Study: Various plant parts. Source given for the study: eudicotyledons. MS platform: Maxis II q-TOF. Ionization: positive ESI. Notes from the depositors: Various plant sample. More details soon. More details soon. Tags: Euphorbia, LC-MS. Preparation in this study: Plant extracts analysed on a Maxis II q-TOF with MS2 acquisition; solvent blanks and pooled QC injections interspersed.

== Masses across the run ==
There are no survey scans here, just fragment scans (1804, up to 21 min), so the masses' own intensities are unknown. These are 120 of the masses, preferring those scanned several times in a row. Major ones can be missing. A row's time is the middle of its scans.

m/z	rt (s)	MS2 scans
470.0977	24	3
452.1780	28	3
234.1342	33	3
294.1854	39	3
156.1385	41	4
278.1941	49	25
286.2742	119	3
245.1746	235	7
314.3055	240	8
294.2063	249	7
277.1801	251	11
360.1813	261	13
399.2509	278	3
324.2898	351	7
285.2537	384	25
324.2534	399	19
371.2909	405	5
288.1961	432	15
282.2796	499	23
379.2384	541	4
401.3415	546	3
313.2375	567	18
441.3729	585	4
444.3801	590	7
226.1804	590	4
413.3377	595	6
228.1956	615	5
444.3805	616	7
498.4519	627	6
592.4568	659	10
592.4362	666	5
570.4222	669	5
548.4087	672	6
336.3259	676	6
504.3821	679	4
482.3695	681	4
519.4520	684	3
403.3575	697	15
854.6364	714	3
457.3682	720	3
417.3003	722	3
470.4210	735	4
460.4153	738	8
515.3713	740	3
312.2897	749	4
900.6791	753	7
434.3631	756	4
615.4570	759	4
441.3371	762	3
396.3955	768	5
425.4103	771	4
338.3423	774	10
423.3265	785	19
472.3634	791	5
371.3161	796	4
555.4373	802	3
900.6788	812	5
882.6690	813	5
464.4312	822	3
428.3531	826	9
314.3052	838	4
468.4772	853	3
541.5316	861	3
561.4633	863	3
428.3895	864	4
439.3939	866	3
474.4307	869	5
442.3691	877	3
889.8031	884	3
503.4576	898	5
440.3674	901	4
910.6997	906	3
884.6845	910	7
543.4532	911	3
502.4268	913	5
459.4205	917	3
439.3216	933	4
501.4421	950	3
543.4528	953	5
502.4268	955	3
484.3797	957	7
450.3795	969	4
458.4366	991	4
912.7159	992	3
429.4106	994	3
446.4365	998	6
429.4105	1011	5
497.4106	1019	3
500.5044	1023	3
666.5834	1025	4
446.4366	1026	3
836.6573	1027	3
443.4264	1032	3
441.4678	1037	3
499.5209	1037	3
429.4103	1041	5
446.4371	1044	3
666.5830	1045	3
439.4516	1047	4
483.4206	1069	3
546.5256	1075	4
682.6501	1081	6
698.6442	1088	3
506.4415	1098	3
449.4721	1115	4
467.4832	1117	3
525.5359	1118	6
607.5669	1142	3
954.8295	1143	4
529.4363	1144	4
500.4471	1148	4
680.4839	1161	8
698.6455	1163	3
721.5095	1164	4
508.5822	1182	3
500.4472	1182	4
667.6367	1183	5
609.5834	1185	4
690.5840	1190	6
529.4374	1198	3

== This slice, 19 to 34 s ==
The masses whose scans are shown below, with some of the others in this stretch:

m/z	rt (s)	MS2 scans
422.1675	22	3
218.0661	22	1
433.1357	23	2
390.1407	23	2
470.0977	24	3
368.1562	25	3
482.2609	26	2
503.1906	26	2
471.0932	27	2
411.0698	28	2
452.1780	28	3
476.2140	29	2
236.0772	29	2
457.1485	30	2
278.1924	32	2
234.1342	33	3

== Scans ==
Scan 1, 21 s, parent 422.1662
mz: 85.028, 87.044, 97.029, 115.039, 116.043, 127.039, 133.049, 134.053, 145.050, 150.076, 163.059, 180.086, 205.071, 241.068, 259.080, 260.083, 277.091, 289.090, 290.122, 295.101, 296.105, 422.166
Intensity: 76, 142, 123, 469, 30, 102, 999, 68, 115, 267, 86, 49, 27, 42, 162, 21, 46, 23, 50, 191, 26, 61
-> The ion is C17H28NO11+. Class: Organooxygen compounds.
Peak formulas, by exact mass: 422.166 precursor; 295.101 C11H19O9+; 290.122 C12H20NO7+; 277.091 C11H17O8+; 259.080 C11H15O7+; 180.086 C6H14NO5+; 163.059 C6H11O5+; 150.076 C5H12NO4+; 145.050 C6H9O4+; 133.049 C5H9O4+; 127.039 C6H7O3+; 115.039 C5H7O3+; 97.029 C5H5O2+; 87.044 C4H7O2+; 85.028 C4H5O2+

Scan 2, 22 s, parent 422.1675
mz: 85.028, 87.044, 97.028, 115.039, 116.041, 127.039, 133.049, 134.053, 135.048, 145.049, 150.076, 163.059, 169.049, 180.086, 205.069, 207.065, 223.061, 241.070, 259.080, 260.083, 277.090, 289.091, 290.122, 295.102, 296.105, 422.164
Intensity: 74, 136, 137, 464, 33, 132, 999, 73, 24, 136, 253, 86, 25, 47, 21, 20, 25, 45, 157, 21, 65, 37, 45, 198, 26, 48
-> The ion is C17H28NO11+. Class: Organooxygen compounds.
Peak formulas, by exact mass: 422.164 precursor; 295.102 C11H19O9+; 290.122 C12H20NO7+; 277.090 C11H17O8+; 259.080 C11H15O7+; 241.070 C11H13O6+; 180.086 C6H14NO5+; 163.059 C6H11O5+; 150.076 C5H12NO4+; 145.049 C6H9O4+; 133.049 C5H9O4+; 127.039 C6H7O3+; 115.039 C5H7O3+; 97.028 C5H5O2+; 87.044 C4H7O2+; 85.028 C4H5O2+

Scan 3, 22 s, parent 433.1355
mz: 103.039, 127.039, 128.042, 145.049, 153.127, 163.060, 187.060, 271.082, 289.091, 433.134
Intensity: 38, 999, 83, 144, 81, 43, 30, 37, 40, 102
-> Ion C18H25O12+, likely [M+H]+ of C18H24O12; structure open. Class: Saccharolipids.
Peak formulas, by exact mass: 433.134 precursor; 163.060 C6H11O5+; 153.127 C10H17O+; 145.049 C6H9O4+; 127.039 C6H7O3+

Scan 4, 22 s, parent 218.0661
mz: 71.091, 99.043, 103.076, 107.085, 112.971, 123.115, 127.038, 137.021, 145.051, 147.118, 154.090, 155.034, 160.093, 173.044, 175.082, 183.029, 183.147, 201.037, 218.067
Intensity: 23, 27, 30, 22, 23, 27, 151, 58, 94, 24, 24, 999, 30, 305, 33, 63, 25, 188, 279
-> The ion is C8H12NO6+.
Peak formulas, by exact mass: 218.067 precursor; 183.029 C8H7O5+ (H2O + NH3 lost); 173.044 C7H9O5+ (CH3NO lost); 155.034 C7H7O4+ (CH5NO2 lost)

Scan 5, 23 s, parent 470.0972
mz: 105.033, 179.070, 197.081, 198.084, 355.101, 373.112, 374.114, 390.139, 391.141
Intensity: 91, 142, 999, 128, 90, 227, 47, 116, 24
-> Ion C16H24NO13S+, likely [M+NH4]+ of C16H20O13S; structure open. Class: Organooxygen compounds.
Peak formulas, by exact mass: 390.139 C16H24NO10+ (SO3 lost); 373.112 C16H21O10+ (H3NO3S lost); 197.081 C10H13O4+; 179.070 C10H11O3+; 105.033 C7H5O+

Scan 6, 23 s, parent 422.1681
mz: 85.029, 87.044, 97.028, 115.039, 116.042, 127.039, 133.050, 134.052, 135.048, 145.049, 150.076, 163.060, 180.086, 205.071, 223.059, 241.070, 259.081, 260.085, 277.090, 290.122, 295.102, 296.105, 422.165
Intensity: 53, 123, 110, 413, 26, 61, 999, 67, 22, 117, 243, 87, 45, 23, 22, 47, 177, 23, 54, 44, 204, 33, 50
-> The ion is C17H28NO11+. Class: Organooxygen compounds.
Peak formulas, by exact mass: 422.165 precursor; 295.102 C11H19O9+; 290.122 C12H20NO7+; 277.090 C11H17O8+; 259.081 C11H15O7+; 241.070 C11H13O6+; 180.086 C6H14NO5+; 163.060 C6H11O5+; 150.076 C5H12NO4+; 145.049 C6H9O4+; 133.050 C5H9O4+; 127.039 C6H7O3+; 115.039 C5H7O3+; 97.028 C5H5O2+; 87.044 C4H7O2+; 85.029 C4H5O2+

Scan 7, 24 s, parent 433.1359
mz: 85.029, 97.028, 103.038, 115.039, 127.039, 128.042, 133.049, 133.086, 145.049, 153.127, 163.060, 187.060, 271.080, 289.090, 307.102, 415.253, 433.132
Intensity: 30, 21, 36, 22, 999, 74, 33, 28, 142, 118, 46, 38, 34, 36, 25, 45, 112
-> Ion C18H25O12+, likely [M+H]+ of C18H24O12; structure open. Class: Saccharolipids.
Peak formulas, by exact mass: 433.132 precursor; 163.060 C6H11O5+; 153.127 C10H17O+; 145.049 C6H9O4+; 127.039 C6H7O3+

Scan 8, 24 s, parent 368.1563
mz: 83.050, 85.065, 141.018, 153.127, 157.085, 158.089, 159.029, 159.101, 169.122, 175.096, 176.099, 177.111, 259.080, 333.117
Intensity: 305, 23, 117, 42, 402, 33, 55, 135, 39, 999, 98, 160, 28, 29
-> Ion C14H26NO10+, likely [M+NH4]+ of C14H22O10; structure open.
Peak formulas, by exact mass: 175.096 C8H15O4+; 159.101 C8H15O3+; 159.029 C6H7O5+; 157.085 C8H13O3+; 153.127 C10H17O+; 141.018 C6H5O4+; 83.050 C5H7O+

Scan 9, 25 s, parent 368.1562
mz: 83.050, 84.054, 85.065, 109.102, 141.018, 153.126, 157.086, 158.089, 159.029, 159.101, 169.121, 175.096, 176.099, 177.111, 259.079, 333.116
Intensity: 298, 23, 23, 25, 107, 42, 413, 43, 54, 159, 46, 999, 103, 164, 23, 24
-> Ion C14H26NO10+, likely [M+NH4]+ of C14H22O10; structure open.
Peak formulas, by exact mass: 177.111 C8H17O4+; 175.096 C8H15O4+; 169.121 C10H17O2+; 159.101 C8H15O3+; 159.029 C6H7O5+; 157.086 C8H13O3+; 141.018 C6H5O4+; 83.050 C5H7O+

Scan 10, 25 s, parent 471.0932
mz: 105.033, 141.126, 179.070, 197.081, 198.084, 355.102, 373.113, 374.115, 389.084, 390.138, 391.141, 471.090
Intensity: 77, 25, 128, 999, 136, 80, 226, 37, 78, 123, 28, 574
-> Elutes with scan 3, and together they fit one molecule, C18H24O12, as [M+H]+ there and [M+K]+ here. Going by this scan only: No confident formula. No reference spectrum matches.

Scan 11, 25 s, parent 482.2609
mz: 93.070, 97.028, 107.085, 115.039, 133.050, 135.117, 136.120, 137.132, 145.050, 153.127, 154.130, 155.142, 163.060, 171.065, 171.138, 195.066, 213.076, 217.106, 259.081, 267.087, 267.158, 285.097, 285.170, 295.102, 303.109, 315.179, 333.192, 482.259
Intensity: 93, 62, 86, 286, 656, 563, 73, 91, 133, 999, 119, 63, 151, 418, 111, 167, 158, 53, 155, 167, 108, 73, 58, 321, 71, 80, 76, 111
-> Ion C21H40NO11+, likely [M+NH4]+ of C21H36O11; structure open.
Peak formulas, by exact mass: 482.259 precursor; 315.179 C16H27O6+; 295.102 C11H19O9+; 285.170 C15H25O5+; 259.081 C11H15O7+; 217.106 C10H17O5+; 213.076 C10H13O5+; 195.066 C10H11O4+; 171.138 C10H19O2+; 171.065 C8H11O4+; 163.060 C6H11O5+; 153.127 C10H17O+; 145.050 C6H9O4+; 133.050 C5H9O4+; 115.039 C5H7O3+; 107.085 C8H11+; 97.028 C5H5O2+; 93.070 C7H9+

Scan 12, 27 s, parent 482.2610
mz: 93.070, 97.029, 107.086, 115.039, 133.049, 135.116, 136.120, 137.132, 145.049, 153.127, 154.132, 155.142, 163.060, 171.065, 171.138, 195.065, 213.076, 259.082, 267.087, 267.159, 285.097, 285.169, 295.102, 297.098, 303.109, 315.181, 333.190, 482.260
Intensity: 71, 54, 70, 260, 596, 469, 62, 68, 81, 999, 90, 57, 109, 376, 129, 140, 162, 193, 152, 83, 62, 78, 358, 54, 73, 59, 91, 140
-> Ion C21H40NO11+, likely [M+NH4]+ of C21H36O11; structure open.
Peak formulas, by exact mass: 482.260 precursor; 333.190 C16H29O7+; 315.181 C16H27O6+; 295.102 C11H19O9+; 285.169 C15H25O5+; 259.082 C11H15O7+; 213.076 C10H13O5+; 195.065 C10H11O4+; 171.138 C10H19O2+; 171.065 C8H11O4+; 163.060 C6H11O5+; 155.142 C10H19O+; 153.127 C10H17O+; 145.049 C6H9O4+; 133.049 C5H9O4+; 115.039 C5H7O3+; 107.086 C8H11+; 97.029 C5H5O2+; 93.070 C7H9+

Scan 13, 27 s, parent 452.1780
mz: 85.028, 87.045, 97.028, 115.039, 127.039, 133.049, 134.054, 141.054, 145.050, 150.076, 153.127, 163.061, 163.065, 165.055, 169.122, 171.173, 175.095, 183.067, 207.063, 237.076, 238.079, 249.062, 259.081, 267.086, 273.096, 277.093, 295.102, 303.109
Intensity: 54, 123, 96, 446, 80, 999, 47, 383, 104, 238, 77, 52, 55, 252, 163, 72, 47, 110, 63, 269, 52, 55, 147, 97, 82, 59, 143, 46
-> The ion is C18H30NO12+.
Peak formulas, by exact mass: 295.102 C11H19O9+; 273.096 C12H17O7+; 259.081 C11H15O7+; 237.076 C12H13O5+; 183.067 C12H9NO+•; 175.095 C8H15O4+; 169.122 C10H17O2+; 165.055 C9H9O3+; 153.127 C10H17O+; 150.076 C5H12NO4+; 145.050 C6H9O4+; 141.054 C7H9O3+; 133.049 C5H9O4+; 127.039 C6H7O3+; 115.039 C5H7O3+; 97.028 C5H5O2+; 87.045 C4H7O2+; 85.028 C4H5O2+

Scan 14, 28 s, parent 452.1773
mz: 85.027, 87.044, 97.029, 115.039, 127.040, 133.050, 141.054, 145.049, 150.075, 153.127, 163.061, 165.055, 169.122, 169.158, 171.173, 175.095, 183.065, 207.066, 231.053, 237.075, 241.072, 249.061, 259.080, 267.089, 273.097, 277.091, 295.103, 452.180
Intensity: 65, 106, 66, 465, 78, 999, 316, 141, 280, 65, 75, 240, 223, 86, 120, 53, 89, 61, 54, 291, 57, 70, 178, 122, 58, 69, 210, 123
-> The ion is C18H30NO12+.
Peak formulas, by exact mass: 452.180 precursor; 295.103 C11H19O9+; 277.091 C11H17O8+; 273.097 C12H17O7+; 259.080 C11H15O7+; 249.061 C9H13O8+; 241.072 C11H13O6+; 237.075 C12H13O5+; 207.066 C11H11O4+; 183.065 C9H11O4+; 171.173 C11H23O+; 169.158 C11H21O+; 169.122 C10H17O2+; 165.055 C9H9O3+; 153.127 C10H17O+; 150.075 C5H12NO4+; 145.049 C6H9O4+; 141.054 C7H9O3+; 133.050 C5H9O4+; 115.039 C5H7O3+; 97.029 C5H5O2+; 87.044 C4H7O2+

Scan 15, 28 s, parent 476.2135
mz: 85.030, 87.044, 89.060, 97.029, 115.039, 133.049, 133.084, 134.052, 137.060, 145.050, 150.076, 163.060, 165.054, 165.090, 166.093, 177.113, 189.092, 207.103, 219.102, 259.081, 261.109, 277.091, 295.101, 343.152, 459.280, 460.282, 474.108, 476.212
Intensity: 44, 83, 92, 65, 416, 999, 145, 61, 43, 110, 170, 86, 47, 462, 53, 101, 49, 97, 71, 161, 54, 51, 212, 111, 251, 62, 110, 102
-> Ion C21H34NO11+, likely [M+NH4]+ of C21H30O11; structure open. Class: Organooxygen compounds.
Chance of each structure for C21H30O11 [M+NH4]+: 2-Methoxy-4-allylphenyl 6-O-apio-furanosyl-glucopyranoside, C=CCc1ccc(OC2OC(COC3OCC(O)(CO)C3O)C(O)C(O)C2O)c(OC)c1 50%; Gein, C=CCc1ccc(OC2OC(COC3OCC(O)C(O)C3O)C(O)C(O)C2O)c(OC)c1 4%; not listed 46%
Peak formulas, by exact mass: 476.212 precursor; 343.152 C20H23O5+; 295.101 C11H19O9+; 277.091 C11H17O8+; 259.081 C11H15O7+; 219.102 C13H15O3+; 189.092 C12H13O2+; 177.113 C8H17O4+; 165.090 C10H13O2+; 165.054 C9H9O3+; 163.060 C6H11O5+; 150.076 C5H12NO4+; 145.050 C6H9O4+; 137.060 C8H9O2+; 133.049 C5H9O4+; 115.039 C5H7O3+; 97.029 C5H5O2+; 89.060 C4H9O2+; 87.044 C4H7O2+

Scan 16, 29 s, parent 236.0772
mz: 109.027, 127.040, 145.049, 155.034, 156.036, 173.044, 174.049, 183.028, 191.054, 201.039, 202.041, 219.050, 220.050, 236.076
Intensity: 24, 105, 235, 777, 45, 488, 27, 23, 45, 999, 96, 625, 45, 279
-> Ion C8H14NO7+, likely [M+NH4]+ of C8H10O7; structure open. Class: Carboxylic acids and derivatives.
Peak formulas, by exact mass: 236.076 precursor; 219.050 C8H11O7+ (NH3 lost); 201.039 C8H9O6+ (H2O + NH3 lost); 191.054 C7H11O6+ (CH3NO lost); 173.044 C7H9O5+ (CH5NO2 lost); 155.034 C7H7O4+; 145.049 C6H9O4+ (C2H5NO3 lost)

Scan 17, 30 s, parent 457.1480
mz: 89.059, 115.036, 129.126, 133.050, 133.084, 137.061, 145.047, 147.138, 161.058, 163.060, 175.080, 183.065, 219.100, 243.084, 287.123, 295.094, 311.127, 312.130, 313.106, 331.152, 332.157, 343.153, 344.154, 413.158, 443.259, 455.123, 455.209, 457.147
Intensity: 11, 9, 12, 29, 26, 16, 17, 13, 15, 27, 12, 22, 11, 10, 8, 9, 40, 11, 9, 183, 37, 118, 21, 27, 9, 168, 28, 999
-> Mass differences fit CO2 to 413.158. Low-mass fragments fit 147.138 C8H19O2+, 89.059 C4H9O2+. No confident formula. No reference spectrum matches.

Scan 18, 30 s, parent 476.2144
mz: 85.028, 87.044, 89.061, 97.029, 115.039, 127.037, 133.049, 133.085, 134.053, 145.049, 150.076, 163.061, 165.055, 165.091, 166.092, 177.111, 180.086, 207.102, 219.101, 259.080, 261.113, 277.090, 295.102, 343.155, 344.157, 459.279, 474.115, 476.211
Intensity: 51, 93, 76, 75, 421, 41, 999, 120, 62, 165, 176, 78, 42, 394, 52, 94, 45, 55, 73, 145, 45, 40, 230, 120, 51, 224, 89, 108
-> Ion C21H34NO11+, likely [M+NH4]+ of C21H30O11; structure open. Class: Organooxygen compounds.
Chance of each structure for C21H30O11 [M+NH4]+: 2-Methoxy-4-allylphenyl 6-O-apio-furanosyl-glucopyranoside, C=CCc1ccc(OC2OC(COC3OCC(O)(CO)C3O)C(O)C(O)C2O)c(OC)c1 50%; Gein, C=CCc1ccc(OC2OC(COC3OCC(O)C(O)C3O)C(O)C(O)C2O)c(OC)c1 4%; not listed 46%
Peak formulas, by exact mass: 476.211 precursor; 343.155 C20H23O5+; 295.102 C11H19O9+; 261.113 C15H17O4+; 259.080 C11H15O7+; 219.101 C13H15O3+; 207.102 C12H15O3+; 180.086 C6H14NO5+; 177.111 C8H17O4+; 165.091 C10H13O2+; 165.055 C9H9O3+; 150.076 C5H12NO4+; 145.049 C6H9O4+; 133.085 C6H13O3+; 133.049 C5H9O4+; 115.039 C5H7O3+; 97.029 C5H5O2+; 87.044 C4H7O2+; 85.028 C4H5O2+

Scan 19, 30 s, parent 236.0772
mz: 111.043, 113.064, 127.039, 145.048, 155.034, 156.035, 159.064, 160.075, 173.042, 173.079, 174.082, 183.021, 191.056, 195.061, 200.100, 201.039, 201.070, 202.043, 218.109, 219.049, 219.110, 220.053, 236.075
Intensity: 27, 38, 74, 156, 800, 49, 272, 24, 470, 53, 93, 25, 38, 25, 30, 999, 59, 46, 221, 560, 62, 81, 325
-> Mass differences fit H2O + NH3 to 201.039. Low-mass fragments fit 127.039 C6H7O3+. No confident formula. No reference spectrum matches.

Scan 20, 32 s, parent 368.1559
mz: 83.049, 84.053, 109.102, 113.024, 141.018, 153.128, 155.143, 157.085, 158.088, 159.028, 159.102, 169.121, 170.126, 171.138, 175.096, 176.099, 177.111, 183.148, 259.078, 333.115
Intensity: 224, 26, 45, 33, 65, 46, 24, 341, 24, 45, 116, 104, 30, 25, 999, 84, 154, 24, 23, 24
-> Ion C14H26NO10+, likely [M+NH4]+ of C14H22O10; structure open.
Peak formulas, by exact mass: 177.111 C8H17O4+; 175.096 C8H15O4+; 169.121 C10H17O2+; 159.102 C8H15O3+; 159.028 C6H7O5+; 157.085 C8H13O3+; 153.128 C10H17O+; 141.018 C6H5O4+; 83.049 C5H7O+

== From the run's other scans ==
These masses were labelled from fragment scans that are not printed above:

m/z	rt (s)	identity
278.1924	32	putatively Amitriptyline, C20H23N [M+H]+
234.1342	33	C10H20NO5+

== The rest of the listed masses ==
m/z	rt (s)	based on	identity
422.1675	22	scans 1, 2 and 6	C17H28NO11+
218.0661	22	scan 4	C8H12NO6+
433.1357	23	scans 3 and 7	probably C18H24O12 [M+H]+
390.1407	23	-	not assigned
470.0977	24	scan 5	probably C16H20O13S [M+NH4]+
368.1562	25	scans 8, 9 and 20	probably C14H22O10 [M+NH4]+
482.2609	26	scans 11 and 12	probably C21H36O11 [M+NH4]+
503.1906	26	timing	probably [M+K]+ of the molecule that gives 482.2609 (C21H36O11)
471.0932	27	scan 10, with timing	probably [M+K]+ of the molecule that gives 433.1357 (C18H24O12)
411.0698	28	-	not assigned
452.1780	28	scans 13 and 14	C18H30NO12+
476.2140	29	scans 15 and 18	probably C21H30O11 [M+NH4]+
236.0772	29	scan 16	probably C8H10O7 [M+NH4]+
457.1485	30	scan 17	not assigned

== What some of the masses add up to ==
- At 23 s, 2 masses probably come from one molecule, C18H24O12: 433.1357 [M+H]+ and 471.0932 [M+K]+.
- At 26 s, 2 masses probably come from one molecule, C21H36O11: 482.2609 [M+NH4]+ and 503.1906 [M+K]+.